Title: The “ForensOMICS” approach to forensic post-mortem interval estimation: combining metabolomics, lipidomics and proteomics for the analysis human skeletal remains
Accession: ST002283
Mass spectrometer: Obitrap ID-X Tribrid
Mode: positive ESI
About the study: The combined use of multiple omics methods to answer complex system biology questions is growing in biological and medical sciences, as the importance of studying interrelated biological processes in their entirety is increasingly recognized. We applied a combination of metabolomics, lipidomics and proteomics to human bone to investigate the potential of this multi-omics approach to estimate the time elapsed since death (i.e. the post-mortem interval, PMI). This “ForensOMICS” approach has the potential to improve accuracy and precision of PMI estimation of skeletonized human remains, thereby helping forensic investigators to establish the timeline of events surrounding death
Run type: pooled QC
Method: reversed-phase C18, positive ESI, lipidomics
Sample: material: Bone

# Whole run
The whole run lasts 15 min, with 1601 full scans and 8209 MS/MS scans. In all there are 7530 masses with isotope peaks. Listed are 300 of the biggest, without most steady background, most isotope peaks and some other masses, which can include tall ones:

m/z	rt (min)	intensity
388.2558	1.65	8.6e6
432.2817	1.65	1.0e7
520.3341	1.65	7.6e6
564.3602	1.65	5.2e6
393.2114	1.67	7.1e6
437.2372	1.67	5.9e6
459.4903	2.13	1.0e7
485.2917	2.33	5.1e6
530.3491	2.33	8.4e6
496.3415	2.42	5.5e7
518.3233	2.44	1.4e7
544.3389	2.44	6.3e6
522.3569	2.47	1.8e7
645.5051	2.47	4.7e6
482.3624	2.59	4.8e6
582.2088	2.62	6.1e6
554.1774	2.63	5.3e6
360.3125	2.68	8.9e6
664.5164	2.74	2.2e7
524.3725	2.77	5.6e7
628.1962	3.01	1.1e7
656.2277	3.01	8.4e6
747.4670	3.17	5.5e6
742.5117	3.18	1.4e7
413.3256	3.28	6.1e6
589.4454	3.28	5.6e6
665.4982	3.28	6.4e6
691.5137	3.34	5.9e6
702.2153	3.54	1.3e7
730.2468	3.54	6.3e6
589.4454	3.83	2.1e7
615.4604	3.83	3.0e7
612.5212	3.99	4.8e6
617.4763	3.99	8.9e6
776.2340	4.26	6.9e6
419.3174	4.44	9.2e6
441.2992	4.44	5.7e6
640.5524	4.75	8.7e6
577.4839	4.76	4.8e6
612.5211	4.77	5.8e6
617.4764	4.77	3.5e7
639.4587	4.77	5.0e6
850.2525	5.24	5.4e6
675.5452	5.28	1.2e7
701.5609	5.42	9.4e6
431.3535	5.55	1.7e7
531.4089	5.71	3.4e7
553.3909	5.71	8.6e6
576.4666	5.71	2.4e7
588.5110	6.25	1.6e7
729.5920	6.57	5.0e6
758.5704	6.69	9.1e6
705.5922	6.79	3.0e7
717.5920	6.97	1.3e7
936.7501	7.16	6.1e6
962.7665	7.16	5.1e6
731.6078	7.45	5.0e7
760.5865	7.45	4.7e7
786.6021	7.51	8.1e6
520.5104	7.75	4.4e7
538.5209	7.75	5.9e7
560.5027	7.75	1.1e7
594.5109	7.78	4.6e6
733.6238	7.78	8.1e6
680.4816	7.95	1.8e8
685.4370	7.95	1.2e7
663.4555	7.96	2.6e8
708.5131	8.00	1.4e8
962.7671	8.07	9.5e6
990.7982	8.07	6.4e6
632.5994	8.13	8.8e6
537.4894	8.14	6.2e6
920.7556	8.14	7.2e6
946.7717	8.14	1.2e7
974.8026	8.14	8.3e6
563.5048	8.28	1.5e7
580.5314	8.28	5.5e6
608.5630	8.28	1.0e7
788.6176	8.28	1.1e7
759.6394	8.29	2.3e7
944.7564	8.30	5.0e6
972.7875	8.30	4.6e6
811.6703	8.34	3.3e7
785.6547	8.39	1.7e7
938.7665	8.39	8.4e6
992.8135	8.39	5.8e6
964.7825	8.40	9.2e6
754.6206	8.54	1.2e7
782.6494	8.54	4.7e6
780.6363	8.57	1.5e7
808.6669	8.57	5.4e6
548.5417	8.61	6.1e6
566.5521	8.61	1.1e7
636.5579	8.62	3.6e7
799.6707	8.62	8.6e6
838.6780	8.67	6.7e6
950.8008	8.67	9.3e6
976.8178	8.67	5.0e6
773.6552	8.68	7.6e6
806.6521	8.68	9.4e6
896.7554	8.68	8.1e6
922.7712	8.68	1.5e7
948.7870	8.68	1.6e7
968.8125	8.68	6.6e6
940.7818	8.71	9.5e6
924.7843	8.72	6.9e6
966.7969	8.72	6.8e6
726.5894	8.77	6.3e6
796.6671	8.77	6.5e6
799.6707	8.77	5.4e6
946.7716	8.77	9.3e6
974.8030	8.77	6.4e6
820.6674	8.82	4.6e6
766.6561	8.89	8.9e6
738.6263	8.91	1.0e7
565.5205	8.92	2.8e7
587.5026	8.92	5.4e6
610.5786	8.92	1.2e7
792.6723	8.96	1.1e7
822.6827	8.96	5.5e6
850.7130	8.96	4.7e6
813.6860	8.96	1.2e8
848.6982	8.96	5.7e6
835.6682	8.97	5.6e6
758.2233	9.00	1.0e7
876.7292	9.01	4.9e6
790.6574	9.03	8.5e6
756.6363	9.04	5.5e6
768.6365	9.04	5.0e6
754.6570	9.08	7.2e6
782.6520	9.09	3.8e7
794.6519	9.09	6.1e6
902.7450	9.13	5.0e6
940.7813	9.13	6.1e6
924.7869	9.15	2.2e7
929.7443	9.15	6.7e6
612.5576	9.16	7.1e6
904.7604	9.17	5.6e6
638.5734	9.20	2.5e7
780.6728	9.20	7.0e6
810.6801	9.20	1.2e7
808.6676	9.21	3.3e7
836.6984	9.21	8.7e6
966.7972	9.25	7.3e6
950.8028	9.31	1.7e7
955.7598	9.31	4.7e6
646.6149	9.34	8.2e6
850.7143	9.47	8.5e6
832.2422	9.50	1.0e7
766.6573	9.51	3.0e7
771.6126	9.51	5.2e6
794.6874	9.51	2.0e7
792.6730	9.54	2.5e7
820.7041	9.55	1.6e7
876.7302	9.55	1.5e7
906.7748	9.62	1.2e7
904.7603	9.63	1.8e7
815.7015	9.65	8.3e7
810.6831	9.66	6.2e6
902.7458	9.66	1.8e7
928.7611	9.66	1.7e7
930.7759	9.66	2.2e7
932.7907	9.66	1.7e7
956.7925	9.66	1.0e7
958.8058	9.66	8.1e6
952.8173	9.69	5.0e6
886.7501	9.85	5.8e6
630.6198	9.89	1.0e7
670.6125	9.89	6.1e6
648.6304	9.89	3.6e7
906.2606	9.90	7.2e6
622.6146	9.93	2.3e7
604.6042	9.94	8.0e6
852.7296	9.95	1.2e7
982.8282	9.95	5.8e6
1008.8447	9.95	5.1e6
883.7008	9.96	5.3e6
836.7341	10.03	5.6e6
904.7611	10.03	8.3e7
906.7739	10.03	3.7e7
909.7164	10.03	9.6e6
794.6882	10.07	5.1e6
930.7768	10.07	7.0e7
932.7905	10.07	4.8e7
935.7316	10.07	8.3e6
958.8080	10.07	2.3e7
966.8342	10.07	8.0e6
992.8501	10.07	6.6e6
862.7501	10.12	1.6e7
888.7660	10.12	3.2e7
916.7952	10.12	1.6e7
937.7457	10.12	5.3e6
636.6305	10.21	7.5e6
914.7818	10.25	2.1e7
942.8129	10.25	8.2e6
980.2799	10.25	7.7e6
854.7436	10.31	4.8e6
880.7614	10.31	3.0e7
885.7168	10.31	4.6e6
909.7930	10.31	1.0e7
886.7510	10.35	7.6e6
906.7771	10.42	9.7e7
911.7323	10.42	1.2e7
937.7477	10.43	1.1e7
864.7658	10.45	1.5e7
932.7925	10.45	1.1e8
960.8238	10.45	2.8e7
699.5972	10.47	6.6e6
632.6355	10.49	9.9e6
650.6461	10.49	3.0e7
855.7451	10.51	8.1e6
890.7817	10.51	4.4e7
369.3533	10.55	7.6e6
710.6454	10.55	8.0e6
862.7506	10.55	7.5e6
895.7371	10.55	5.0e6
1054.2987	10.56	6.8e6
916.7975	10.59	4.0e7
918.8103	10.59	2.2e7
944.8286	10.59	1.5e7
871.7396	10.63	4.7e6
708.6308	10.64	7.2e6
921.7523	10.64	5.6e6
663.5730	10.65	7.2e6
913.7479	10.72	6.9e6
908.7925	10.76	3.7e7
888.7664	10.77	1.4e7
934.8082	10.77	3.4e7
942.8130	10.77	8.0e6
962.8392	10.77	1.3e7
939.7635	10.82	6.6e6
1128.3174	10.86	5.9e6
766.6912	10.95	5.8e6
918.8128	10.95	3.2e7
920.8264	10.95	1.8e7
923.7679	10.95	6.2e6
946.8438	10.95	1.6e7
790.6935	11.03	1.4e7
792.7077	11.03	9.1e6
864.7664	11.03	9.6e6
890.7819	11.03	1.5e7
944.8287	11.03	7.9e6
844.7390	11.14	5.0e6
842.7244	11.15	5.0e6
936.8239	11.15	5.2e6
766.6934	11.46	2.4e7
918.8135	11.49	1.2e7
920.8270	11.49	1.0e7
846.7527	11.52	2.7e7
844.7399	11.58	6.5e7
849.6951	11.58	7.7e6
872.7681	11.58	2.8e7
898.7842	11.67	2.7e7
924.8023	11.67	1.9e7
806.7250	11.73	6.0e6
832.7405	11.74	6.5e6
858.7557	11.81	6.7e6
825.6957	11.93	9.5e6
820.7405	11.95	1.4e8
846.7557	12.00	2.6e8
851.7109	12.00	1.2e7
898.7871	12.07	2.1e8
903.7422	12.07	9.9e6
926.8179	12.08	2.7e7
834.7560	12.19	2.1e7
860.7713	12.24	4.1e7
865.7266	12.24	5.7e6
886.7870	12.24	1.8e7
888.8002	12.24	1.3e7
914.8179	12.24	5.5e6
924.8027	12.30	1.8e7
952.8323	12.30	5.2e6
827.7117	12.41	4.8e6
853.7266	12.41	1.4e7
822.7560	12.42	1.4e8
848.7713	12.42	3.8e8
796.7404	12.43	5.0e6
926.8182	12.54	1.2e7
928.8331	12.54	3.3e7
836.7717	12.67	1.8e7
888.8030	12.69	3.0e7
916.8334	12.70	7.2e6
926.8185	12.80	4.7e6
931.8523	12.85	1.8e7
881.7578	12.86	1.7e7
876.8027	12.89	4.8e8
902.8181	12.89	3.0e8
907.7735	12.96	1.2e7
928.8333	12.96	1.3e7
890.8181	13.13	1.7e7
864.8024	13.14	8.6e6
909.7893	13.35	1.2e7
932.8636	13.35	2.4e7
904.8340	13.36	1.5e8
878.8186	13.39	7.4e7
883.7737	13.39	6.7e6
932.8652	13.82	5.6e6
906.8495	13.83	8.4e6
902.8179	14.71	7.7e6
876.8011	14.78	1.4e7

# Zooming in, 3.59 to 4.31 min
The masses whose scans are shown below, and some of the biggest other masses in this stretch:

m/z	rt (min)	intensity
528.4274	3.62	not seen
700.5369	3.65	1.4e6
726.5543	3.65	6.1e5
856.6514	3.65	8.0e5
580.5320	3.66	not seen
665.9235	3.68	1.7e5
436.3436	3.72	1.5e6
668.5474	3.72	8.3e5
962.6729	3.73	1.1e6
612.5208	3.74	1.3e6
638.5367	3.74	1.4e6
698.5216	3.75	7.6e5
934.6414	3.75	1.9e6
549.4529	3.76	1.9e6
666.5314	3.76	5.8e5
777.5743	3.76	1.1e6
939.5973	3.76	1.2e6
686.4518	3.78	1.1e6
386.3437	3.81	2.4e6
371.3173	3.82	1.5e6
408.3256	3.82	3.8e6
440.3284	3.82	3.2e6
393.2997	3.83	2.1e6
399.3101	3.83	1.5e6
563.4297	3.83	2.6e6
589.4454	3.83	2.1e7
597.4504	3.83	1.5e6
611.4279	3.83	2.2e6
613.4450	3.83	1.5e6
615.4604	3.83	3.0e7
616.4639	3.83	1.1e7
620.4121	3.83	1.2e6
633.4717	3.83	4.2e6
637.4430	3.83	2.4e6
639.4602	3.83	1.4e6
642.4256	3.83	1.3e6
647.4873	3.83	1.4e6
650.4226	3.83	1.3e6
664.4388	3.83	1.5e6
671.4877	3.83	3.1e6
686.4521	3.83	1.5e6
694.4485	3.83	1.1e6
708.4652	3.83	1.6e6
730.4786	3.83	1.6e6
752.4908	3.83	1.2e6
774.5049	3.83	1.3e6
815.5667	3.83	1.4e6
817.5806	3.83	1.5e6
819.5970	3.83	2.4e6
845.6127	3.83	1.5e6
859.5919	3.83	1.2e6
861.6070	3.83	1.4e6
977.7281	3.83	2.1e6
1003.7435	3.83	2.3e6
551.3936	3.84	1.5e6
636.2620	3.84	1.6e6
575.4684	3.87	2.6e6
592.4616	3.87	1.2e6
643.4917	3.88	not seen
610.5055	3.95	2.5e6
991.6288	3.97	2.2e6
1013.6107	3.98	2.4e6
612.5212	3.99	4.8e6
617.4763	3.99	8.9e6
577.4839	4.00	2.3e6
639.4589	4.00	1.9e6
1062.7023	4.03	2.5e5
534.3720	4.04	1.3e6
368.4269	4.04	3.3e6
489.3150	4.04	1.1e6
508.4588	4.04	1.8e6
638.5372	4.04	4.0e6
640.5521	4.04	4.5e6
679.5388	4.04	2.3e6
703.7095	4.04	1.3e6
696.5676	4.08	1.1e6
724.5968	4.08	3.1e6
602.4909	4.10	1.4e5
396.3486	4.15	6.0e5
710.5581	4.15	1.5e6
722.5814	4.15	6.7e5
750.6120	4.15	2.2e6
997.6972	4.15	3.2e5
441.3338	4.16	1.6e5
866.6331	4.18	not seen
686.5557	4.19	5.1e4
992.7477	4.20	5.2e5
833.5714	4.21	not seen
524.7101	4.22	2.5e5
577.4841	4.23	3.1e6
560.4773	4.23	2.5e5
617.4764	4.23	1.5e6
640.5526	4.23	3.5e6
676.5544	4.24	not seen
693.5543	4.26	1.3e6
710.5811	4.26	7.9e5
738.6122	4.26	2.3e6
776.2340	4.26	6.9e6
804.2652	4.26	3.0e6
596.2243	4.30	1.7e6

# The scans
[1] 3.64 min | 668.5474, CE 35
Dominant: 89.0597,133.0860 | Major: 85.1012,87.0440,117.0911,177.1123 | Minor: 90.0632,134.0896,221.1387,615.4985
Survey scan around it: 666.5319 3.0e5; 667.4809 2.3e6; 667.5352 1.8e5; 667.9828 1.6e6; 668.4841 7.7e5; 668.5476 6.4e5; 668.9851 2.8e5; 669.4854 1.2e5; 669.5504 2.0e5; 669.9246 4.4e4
Ion formula probably C39H74NO7+. The spectrum may be mixed.
Fragment ions: 85.1012: C6H13+ | 87.0440: C4H7O2+ | 117.0911: C6H13O2+ | 615.4985: C39H67O5+

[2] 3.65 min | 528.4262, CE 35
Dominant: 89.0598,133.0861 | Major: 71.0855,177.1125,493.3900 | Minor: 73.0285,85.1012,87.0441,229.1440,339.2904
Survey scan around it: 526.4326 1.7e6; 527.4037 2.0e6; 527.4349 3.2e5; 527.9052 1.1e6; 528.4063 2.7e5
Ion formula probably C30H58NO6+.
Fragment ions: 71.0855: C5H11+ | 73.0285: C3H5O2+ | 85.1012: C6H13+ | 87.0441: C4H7O2+ | 229.1440: C12H21O4+ | 339.2904: C21H39O3+ | 493.3900: C30H53O5+

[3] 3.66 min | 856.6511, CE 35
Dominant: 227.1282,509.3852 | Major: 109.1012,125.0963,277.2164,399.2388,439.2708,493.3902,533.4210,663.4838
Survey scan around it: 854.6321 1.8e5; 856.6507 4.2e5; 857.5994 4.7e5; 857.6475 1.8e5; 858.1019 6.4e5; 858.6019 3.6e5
Low-mass fragments fit 125.0963 C8H13O+, 109.1012 C8H13+.

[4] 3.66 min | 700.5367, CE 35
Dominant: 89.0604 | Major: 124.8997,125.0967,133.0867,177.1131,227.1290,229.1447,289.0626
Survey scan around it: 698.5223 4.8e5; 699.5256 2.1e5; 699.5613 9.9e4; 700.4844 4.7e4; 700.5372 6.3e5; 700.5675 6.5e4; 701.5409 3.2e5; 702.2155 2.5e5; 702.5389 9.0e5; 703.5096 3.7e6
Low-mass fragments fit 125.0967 C8H13O+, 89.0604 C4H9O2+.

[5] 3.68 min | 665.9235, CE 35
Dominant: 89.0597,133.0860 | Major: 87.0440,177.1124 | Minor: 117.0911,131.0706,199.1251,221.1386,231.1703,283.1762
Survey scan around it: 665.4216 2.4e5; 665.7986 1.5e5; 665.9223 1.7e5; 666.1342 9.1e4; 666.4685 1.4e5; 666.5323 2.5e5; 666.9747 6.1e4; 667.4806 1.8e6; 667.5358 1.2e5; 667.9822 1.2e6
Low-mass fragments fit 131.0706 C6H11O3+, 117.0911 C6H13O2+, 89.0597 C4H9O2+, 87.0440 C4H7O2+. The spectrum may be mixed.

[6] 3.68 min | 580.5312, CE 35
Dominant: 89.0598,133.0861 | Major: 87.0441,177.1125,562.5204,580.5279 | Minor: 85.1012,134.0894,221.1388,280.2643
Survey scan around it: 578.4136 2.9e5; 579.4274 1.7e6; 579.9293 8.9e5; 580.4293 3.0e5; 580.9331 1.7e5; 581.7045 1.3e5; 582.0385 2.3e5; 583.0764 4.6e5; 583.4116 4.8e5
Ion formula probably C36H70NO4+. This spectrum alone may not be enough to confirm it.
Fragment ions: 85.1012: C6H13+ | 87.0441: C4H7O2+ | 280.2643: C18H34NO+ | 562.5204: C36H68NO3+ | 580.5279: precursor

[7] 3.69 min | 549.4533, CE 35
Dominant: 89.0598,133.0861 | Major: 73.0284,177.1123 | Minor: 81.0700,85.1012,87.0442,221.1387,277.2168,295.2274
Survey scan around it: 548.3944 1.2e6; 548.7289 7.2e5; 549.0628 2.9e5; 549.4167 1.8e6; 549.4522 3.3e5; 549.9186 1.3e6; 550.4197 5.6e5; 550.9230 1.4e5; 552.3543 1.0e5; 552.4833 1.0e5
Low-mass fragments fit 89.0598 C4H9O2+, 87.0442 C4H7O2+, 85.1012 C6H13+, 81.0700 C6H9+, 73.0284 C3H5O2+. The spectrum may be mixed.

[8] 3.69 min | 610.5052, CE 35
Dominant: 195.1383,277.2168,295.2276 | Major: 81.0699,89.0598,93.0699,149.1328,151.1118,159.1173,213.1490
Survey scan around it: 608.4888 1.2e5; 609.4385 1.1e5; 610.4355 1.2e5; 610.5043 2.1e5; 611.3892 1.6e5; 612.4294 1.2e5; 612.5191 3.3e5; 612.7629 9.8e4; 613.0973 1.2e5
C36H68NO6+; most likely C36H64O6 as [M+NH4]+. No structure assigned.
Fragment ions: 81.0699: C6H9+ | 93.0699: C7H9+ | 149.1328: C11H17+ | 151.1118: C10H15O+ | 159.1173: C12H15+ | 195.1383: C12H19O2+ | 213.1490: C12H21O3+ | 277.2168: C18H29O2+ | 295.2276: C18H31O3+

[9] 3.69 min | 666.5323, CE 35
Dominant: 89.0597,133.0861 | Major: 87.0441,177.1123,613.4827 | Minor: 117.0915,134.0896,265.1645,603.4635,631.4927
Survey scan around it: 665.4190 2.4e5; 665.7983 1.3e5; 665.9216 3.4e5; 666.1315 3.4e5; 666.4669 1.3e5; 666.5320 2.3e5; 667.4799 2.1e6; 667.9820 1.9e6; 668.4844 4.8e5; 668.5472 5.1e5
Ion formula probably C39H72NO7+. The spectrum may be mixed.
Fragment ions: 87.0441: C4H7O2+ | 117.0915: C6H13O2+ | 265.1645: C12H25O6+ | 603.4635: C37H63O6+ | 613.4827: C39H65O5+ | 631.4927: C39H67O6+

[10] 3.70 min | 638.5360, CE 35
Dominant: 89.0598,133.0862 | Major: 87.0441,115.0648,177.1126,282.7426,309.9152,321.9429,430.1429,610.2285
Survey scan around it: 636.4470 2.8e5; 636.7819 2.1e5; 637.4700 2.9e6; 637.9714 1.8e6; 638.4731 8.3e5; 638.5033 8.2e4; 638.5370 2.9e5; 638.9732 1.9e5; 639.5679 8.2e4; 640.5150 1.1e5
Ion formula probably C38H72NO6+. The spectrum may be mixed.
Fragment ions: 87.0441: C4H7O2+

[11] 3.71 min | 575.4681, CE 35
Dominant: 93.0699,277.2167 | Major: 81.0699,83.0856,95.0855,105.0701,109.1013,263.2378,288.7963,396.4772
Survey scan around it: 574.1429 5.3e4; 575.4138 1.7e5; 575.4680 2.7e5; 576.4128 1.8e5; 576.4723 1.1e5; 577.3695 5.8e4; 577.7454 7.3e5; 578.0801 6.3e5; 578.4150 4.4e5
Ion formula probably C36H63O5+.
Fragment ions: 81.0699: C6H9+ | 83.0856: C6H11+ | 93.0699: C7H9+ | 95.0855: C7H11+ | 105.0701: C8H9+ | 109.1013: C8H13+ | 263.2378: C18H31O+ | 277.2167: C18H29O2+

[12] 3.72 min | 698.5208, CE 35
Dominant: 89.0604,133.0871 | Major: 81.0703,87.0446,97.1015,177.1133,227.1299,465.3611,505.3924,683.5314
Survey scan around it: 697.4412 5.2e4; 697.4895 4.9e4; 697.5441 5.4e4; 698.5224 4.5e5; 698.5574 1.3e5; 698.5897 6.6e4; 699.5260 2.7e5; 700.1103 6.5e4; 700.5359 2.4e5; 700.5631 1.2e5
Ion formula probably C39H72NO9+. This scan alone may not settle the call.

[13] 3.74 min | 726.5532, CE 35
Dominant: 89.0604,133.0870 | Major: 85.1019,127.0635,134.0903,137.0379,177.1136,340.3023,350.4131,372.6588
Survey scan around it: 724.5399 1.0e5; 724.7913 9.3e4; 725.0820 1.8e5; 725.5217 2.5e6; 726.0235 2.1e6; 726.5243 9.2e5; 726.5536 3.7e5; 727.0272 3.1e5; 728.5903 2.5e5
Ion formula probably C41H76NO9+. The spectrum may be mixed.

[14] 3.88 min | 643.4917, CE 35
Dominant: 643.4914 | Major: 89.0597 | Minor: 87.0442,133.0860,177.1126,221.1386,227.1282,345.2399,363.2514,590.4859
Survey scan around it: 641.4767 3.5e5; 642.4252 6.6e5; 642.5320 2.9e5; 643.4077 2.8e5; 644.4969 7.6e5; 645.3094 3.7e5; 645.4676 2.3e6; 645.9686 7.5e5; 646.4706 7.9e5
Ion formula probably C38H68NaO6+.
Fragment ions: 87.0442: C4H7O2+ | 227.1282: C12H19O4+ | 345.2399: C20H34NaO3+ | 363.2514: C20H36NaO4+ | 643.4914: precursor

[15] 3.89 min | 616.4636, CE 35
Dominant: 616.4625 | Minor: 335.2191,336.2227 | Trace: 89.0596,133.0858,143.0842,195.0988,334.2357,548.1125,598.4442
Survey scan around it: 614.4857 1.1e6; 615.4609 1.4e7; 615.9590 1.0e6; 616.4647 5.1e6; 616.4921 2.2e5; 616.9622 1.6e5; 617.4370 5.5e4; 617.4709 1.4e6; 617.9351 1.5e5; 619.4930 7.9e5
C36H64NaO6+; most likely C36H64O6 as [M+Na]+. No structure assigned. Likely class: Fatty Acyls. The selected precursor is its M+1 isotope peak.

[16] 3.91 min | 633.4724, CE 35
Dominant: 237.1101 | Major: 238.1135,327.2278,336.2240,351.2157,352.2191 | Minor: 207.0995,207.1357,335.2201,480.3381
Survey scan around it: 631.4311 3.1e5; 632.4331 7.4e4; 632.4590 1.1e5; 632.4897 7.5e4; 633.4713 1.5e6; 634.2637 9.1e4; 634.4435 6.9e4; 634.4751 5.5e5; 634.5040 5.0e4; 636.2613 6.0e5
Ion formula probably C36H66NaO7+.
Candidates for C36H66O7 [M+Na]+, with the chance of each: CCCCCC=CCC(O)C(O)CCCCCCCC(=O)OOC(=O)CCCCCCCC=CCC(O)CCCCCC (in silico): 0.11 | CCCCCCC(O)CC=CCCCCCCCC(=O)OOOC(=O)CCCCCCCC=CCC(O)CCCCCC: 0.10 | other: 0.79
Fragment ions: 207.0995: C10H16NaO3+ | 207.1357: C11H20NaO2+ | 237.1101: C11H18NaO4+ | 335.2201: C18H32NaO4+

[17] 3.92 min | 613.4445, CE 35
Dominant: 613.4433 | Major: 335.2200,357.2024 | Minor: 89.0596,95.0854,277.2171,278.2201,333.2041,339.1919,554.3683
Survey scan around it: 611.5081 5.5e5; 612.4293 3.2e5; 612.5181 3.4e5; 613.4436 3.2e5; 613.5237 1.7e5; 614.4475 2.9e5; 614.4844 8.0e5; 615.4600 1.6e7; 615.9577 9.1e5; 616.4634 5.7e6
Precursor loses C3H9N to 554.3683. Low-mass fragments fit 95.0854 C7H11+, 89.0596 C4H9O2+.

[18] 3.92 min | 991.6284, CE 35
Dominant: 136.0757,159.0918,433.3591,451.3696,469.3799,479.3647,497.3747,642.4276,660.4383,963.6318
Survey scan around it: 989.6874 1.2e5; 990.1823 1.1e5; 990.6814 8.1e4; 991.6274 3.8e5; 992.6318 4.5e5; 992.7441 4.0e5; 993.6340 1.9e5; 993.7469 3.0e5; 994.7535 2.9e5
Precursor loses CO to 963.6318. Low-mass fragments fit 159.0918 C10H11N2+, 136.0757 C8H10NO+.

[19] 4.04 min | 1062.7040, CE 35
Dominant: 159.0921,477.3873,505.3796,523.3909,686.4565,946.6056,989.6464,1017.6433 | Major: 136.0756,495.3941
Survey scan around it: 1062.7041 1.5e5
Precursor loses C2H7N to 1017.6433. Low-mass fragments fit 159.0921 C10H11N2+, 136.0756 C8H10NO+.

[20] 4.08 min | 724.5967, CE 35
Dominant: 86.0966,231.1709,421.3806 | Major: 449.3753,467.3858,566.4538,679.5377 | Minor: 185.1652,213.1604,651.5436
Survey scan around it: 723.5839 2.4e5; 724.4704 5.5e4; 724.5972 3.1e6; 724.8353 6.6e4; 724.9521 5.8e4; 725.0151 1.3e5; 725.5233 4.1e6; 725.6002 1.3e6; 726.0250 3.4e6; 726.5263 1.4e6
Precursor loses C2H7N to 679.5377. Low-mass fragments fit 86.0966 C5H12N+.

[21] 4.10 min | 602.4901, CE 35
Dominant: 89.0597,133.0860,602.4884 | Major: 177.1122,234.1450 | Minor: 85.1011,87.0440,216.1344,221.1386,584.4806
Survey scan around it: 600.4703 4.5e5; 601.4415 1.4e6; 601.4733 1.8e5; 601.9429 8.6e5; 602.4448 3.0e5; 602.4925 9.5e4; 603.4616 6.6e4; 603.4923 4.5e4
Low-mass fragments fit 89.0597 C4H9O2+, 87.0440 C4H7O2+, 85.1011 C6H13+. The spectrum may be mixed.

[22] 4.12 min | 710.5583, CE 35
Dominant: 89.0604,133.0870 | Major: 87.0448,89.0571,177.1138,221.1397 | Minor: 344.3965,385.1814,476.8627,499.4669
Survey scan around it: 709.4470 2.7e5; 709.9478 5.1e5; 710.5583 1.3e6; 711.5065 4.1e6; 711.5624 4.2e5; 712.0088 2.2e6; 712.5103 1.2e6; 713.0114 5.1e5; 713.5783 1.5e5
Ion formula probably C41H76NO8+. This scan alone may not settle the call.

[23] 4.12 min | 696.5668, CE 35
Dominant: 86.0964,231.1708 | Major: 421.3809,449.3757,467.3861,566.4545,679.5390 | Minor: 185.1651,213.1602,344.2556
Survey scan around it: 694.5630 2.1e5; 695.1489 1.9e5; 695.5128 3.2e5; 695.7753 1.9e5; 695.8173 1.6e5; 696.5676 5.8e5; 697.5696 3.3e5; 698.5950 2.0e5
C38H74N5O6+; most likely C38H70N4O6 as [M+NH4]+. No structure assigned.
Fragment ions: 86.0964: C5H12N+ | 185.1651: C10H21N2O+ | 213.1602: C11H21N2O2+ | 231.1708: C11H23N2O3+ | 421.3809: C26H49N2O2+ | 449.3757: C27H49N2O3+ | 467.3861: C27H51N2O4+ | 679.5390: C38H71N4O6+

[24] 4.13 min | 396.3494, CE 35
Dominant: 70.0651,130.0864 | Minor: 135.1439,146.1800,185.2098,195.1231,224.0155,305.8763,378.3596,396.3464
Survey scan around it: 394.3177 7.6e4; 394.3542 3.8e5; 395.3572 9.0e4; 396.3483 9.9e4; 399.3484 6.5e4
Ion formula probably C24H46NO3+. This scan alone may not settle the call.
Candidates for C24H45NO3 [M+H]+, with the chance of each: CCCCCCCCCCCCCCOC(=O)C1CCCN1C(=O)CCCC: 0.10 | other: 0.90
Fragment ions: 70.0651: C4H8N+ | 130.0864: C6H12NO2+ | 396.3464: precursor

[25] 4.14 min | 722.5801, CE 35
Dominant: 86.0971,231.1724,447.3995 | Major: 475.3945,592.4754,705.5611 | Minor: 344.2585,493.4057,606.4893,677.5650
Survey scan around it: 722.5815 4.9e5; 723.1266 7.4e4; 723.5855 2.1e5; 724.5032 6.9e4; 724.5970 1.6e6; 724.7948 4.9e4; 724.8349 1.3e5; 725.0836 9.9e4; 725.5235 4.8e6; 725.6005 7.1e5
C40H76N5O6+; most likely C40H72N4O6 as [M+NH4]+. No structure assigned.
Fragment ions: 86.0971: C5H12N+ | 231.1724: C14H21N3+• | 344.2585: C22H34NO2+ | 606.4893: C38H62N4O2+•

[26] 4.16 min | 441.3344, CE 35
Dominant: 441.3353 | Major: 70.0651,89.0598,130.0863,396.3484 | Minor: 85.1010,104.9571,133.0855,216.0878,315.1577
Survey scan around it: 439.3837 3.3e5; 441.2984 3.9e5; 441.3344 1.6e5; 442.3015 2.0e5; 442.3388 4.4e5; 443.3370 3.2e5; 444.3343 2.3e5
Low-mass fragments fit 130.0863 C6H12NO2+, 89.0598 C4H9O2+, 85.1010 C6H13+, 70.0651 C4H8N+. The spectrum may be mixed.

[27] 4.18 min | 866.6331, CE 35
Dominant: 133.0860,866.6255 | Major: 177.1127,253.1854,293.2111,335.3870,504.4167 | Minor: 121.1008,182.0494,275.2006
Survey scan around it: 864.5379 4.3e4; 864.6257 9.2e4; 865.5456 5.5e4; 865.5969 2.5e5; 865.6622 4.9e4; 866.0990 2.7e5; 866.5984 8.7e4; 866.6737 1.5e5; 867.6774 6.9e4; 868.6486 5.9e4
Low-mass fragments fit 121.1008 C9H13+.

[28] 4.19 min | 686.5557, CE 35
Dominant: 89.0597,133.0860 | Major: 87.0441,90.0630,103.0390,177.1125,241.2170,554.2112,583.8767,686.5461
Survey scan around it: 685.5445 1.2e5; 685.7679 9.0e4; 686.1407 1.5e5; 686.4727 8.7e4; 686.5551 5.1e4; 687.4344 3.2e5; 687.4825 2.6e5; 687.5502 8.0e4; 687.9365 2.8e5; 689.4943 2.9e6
Low-mass fragments fit 103.0390 C4H7O3+, 89.0597 C4H9O2+, 87.0441 C4H7O2+. Formula candidates: C39H76NO8+ 0.12. The spectrum may be mixed.

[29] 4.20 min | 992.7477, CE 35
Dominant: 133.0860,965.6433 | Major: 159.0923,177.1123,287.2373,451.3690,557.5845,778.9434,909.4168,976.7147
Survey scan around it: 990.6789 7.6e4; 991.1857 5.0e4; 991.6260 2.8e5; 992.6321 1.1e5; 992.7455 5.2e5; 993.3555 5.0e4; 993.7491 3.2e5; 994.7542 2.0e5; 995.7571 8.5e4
Low-mass fragments fit 159.0923 C10H11N2+.

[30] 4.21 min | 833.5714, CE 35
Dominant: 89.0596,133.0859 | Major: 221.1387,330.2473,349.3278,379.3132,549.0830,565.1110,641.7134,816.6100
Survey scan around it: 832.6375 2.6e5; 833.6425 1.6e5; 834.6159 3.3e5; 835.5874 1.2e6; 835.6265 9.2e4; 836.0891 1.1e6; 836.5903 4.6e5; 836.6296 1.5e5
Ion formula probably C46H83NaO9P+. Another ion of the same compound would help confirm this.

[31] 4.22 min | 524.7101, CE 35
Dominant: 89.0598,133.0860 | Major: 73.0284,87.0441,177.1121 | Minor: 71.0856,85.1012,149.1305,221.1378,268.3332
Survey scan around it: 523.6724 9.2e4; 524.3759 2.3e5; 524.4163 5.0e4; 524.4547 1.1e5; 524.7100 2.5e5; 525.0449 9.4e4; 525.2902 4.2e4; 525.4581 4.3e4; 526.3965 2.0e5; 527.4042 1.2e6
Low-mass fragments fit 89.0598 C4H9O2+, 87.0441 C4H7O2+, 85.1012 C6H13+, 73.0284 C3H5O2+, 71.0856 C5H11+. The spectrum may be mixed.

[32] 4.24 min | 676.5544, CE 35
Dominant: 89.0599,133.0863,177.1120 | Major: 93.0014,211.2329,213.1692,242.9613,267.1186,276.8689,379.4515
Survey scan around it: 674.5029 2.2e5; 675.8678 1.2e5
Ion formula probably C41H74NO6+. This scan alone may not settle the call.

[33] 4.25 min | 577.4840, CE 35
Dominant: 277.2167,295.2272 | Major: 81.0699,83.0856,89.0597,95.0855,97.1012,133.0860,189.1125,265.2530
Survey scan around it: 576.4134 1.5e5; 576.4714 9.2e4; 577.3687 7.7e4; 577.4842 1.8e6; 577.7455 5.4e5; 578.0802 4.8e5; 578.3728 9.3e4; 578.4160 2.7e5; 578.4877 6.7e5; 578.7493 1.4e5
Ion formula probably C36H65O5+. This spectrum alone may not be enough to confirm it.
Fragment ions: 81.0699: C6H9+ | 83.0856: C6H11+ | 95.0855: C7H11+ | 97.1012: C7H13+ | 189.1125: C9H17O4+ | 265.2530: C18H33O+ | 277.2167: C18H29O2+ | 295.2272: C18H31O3+

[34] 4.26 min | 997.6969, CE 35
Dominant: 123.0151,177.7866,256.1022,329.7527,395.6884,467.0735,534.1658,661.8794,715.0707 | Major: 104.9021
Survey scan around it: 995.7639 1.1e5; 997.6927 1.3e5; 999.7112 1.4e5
Ion formula probably C57H98NaO12+. Another ion of the same compound would help confirm this. Much of the strong signal is not assigned to this ion.

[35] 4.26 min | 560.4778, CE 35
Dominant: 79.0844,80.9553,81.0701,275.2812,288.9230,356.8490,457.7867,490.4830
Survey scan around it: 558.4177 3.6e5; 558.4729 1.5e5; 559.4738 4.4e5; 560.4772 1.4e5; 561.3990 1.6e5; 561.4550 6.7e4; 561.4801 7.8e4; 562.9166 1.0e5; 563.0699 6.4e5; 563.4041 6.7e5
Ion formula probably C36H63O4+. The selected precursor is its M+1 isotope peak.

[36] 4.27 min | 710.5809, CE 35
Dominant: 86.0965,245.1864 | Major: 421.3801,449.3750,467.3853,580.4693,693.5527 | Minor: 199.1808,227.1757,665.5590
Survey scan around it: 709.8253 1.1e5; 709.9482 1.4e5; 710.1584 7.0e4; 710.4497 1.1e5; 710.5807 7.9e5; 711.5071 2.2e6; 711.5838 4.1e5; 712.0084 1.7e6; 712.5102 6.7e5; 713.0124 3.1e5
Ion formula probably C39H76N5O6+.
Candidates for C39H72N4O6 [M+NH4]+, with the chance of each: CCCCCCCCCCCCC1CC(=O)NC(CC(C)C)C(=O)NC(CC(C)C)C(=O)NC(CC(C)C)C(=O)NC(CC(C)C)C(=O)O1 (in silico): 0.10 | other: 0.90
Fragment ions: 86.0965: C5H12N+ | 199.1808: C11H23N2O+ | 227.1757: C12H23N2O2+ | 245.1864: C12H25N2O3+ | 421.3801: C26H49N2O2+ | 449.3750: C27H49N2O3+ | 467.3853: C27H51N2O4+ | 580.4693: C33H62N3O5+ | 665.5590: C38H73N4O5+ | 693.5527: C39H73N4O6+

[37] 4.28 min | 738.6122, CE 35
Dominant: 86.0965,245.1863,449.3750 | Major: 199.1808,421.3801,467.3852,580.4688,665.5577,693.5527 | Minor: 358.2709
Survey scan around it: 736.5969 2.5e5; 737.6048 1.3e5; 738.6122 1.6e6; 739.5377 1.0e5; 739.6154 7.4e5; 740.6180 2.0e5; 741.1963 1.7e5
Precursor loses C2H7N to 693.5527. Low-mass fragments fit 86.0965 C5H12N+.

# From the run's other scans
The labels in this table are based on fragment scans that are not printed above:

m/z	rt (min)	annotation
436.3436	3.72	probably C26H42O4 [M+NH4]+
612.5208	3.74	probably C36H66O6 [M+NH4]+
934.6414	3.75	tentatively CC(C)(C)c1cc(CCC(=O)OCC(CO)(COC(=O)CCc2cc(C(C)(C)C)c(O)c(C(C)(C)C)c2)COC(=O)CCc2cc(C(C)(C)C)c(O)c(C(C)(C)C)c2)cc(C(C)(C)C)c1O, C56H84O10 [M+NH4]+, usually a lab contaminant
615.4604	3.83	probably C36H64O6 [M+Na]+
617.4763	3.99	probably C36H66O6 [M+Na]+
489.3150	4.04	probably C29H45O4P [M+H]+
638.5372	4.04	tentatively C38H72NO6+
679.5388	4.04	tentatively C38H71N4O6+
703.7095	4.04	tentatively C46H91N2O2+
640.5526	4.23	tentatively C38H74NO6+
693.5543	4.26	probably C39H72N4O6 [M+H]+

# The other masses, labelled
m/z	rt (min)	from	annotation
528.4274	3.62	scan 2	tentatively C30H58NO6+ (not in the survey scan, so doubtful)
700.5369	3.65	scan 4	not assigned
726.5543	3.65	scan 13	tentatively C41H76NO9+ (the spectrum may be mixed)
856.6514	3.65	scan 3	not assigned
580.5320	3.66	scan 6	tentatively C36H70NO4+ (not in the survey scan, so doubtful)
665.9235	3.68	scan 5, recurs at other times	not assigned (perhaps background, or a peak's tail)
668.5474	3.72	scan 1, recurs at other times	tentatively C39H74NO7+ (the spectrum may be mixed) (perhaps background, or a peak's tail)
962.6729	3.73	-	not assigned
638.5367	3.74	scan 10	tentatively C38H72NO6+ (the spectrum may be mixed)
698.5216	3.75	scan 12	tentatively C39H72NO9+
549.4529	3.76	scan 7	not assigned
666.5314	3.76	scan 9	tentatively C39H72NO7+ (the spectrum may be mixed)
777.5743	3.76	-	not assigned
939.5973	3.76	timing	probably [M+Na]+ of the molecule that gives 934.6414 (C56H84O10), usually a lab contaminant
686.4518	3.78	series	likely a PEG-type polymer or detergent, in a series with steps of C2H4O
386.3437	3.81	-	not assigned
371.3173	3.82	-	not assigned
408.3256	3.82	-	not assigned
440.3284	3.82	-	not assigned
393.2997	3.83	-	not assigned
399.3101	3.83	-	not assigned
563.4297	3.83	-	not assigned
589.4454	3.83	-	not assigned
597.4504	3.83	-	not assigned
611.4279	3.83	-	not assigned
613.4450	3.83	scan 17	not assigned
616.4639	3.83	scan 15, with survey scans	probably an isotope peak of 615.4604
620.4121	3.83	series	likely a PEG-type polymer or detergent, in a series with steps of C2H4O
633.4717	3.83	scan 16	tentatively C36H66NaO7+
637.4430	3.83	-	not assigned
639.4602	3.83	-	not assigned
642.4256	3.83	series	likely a PEG-type polymer or detergent, in a series with steps of C2H4O
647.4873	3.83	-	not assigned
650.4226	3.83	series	likely a PEG-type polymer or detergent, in a series with steps of C2H4O
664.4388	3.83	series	likely a PEG-type polymer or detergent, in a series with steps of C2H4O
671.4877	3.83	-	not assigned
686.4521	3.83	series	likely a PEG-type polymer or detergent, in a series with steps of C2H4O
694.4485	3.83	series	likely a PEG-type polymer or detergent, in a series with steps of C2H4O
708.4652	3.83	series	likely a PEG-type polymer or detergent, in a series with steps of C2H4O
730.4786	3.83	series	likely a PEG-type polymer or detergent, in a series with steps of C2H4O
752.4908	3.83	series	likely a PEG-type polymer or detergent, in a series with steps of C2H4O
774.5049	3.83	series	likely a PEG-type polymer or detergent, in a series with steps of C2H4O
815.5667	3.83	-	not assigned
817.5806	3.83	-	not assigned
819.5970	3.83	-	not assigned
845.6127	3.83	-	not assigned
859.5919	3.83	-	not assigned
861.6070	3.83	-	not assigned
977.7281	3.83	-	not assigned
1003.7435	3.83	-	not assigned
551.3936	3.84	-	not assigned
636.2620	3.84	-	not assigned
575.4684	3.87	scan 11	tentatively C36H63O5+
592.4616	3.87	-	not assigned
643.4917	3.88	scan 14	tentatively C38H68NaO6+ (not in the survey scan, so doubtful)
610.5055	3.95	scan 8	probably C36H64O6 [M+NH4]+
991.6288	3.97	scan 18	not assigned
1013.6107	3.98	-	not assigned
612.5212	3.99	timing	probably [M+NH4]+ of the molecule that gives 617.4763 (C36H66O6)
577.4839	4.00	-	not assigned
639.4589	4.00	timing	probably [M+2Na-H]+ of the molecule that gives 617.4763 (C36H66O6)
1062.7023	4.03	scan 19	not assigned
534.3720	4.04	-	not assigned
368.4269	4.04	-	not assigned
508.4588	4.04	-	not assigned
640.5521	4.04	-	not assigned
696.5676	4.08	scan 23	probably C38H70N4O6 [M+NH4]+
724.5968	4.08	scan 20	not assigned
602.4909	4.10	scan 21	not assigned
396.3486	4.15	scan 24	tentatively C24H46NO3+
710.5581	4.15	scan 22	tentatively C41H76NO8+
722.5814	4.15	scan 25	probably C40H72N4O6 [M+NH4]+
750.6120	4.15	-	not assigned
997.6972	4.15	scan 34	tentatively C57H98NaO12+ (the spectrum may be mixed)
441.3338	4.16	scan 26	not assigned
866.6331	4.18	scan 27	not assigned
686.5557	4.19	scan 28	not assigned
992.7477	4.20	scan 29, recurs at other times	not assigned (perhaps background, or a peak's tail)
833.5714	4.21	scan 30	tentatively C46H83NaO9P+ (not in the survey scan, so doubtful)
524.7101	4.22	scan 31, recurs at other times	not assigned (perhaps background, or a peak's tail)
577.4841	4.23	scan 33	tentatively C36H65O5+
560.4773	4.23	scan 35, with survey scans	probably an isotope peak of 559.4738
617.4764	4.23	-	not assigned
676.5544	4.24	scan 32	tentatively C41H74NO6+ (not in the survey scan, so doubtful)
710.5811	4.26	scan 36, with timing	probably [M+NH4]+ of the molecule that gives 693.5543 (C39H72N4O6)
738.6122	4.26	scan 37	not assigned
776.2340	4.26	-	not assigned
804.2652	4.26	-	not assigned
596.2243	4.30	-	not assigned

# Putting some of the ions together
- At 3.75 min, 2 masses probably come from one molecule, tentatively CC(C)(C)c1cc(CCC(=O)OCC(CO)(COC(=O)CCc2cc(C(C)(C)C)c(O)c(C(C)(C)C)c2)COC(=O)CCc2cc(C(C)(C)C)c(O)c(C(C)(C)C)c2)cc(C(C)(C)C)c1O (C56H84O10), usually a lab contaminant: 934.6414 [M+NH4]+ and 939.5973 [M+Na]+.
- At 3.99 min, 3 masses probably come from one molecule, C36H66O6: 617.4763 [M+Na]+, 612.5212 [M+NH4]+ and 639.4589 [M+2Na-H]+.
- At 4.26 min, 2 masses probably come from one molecule, C39H72N4O6: 693.5543 [M+H]+ and 710.5811 [M+NH4]+.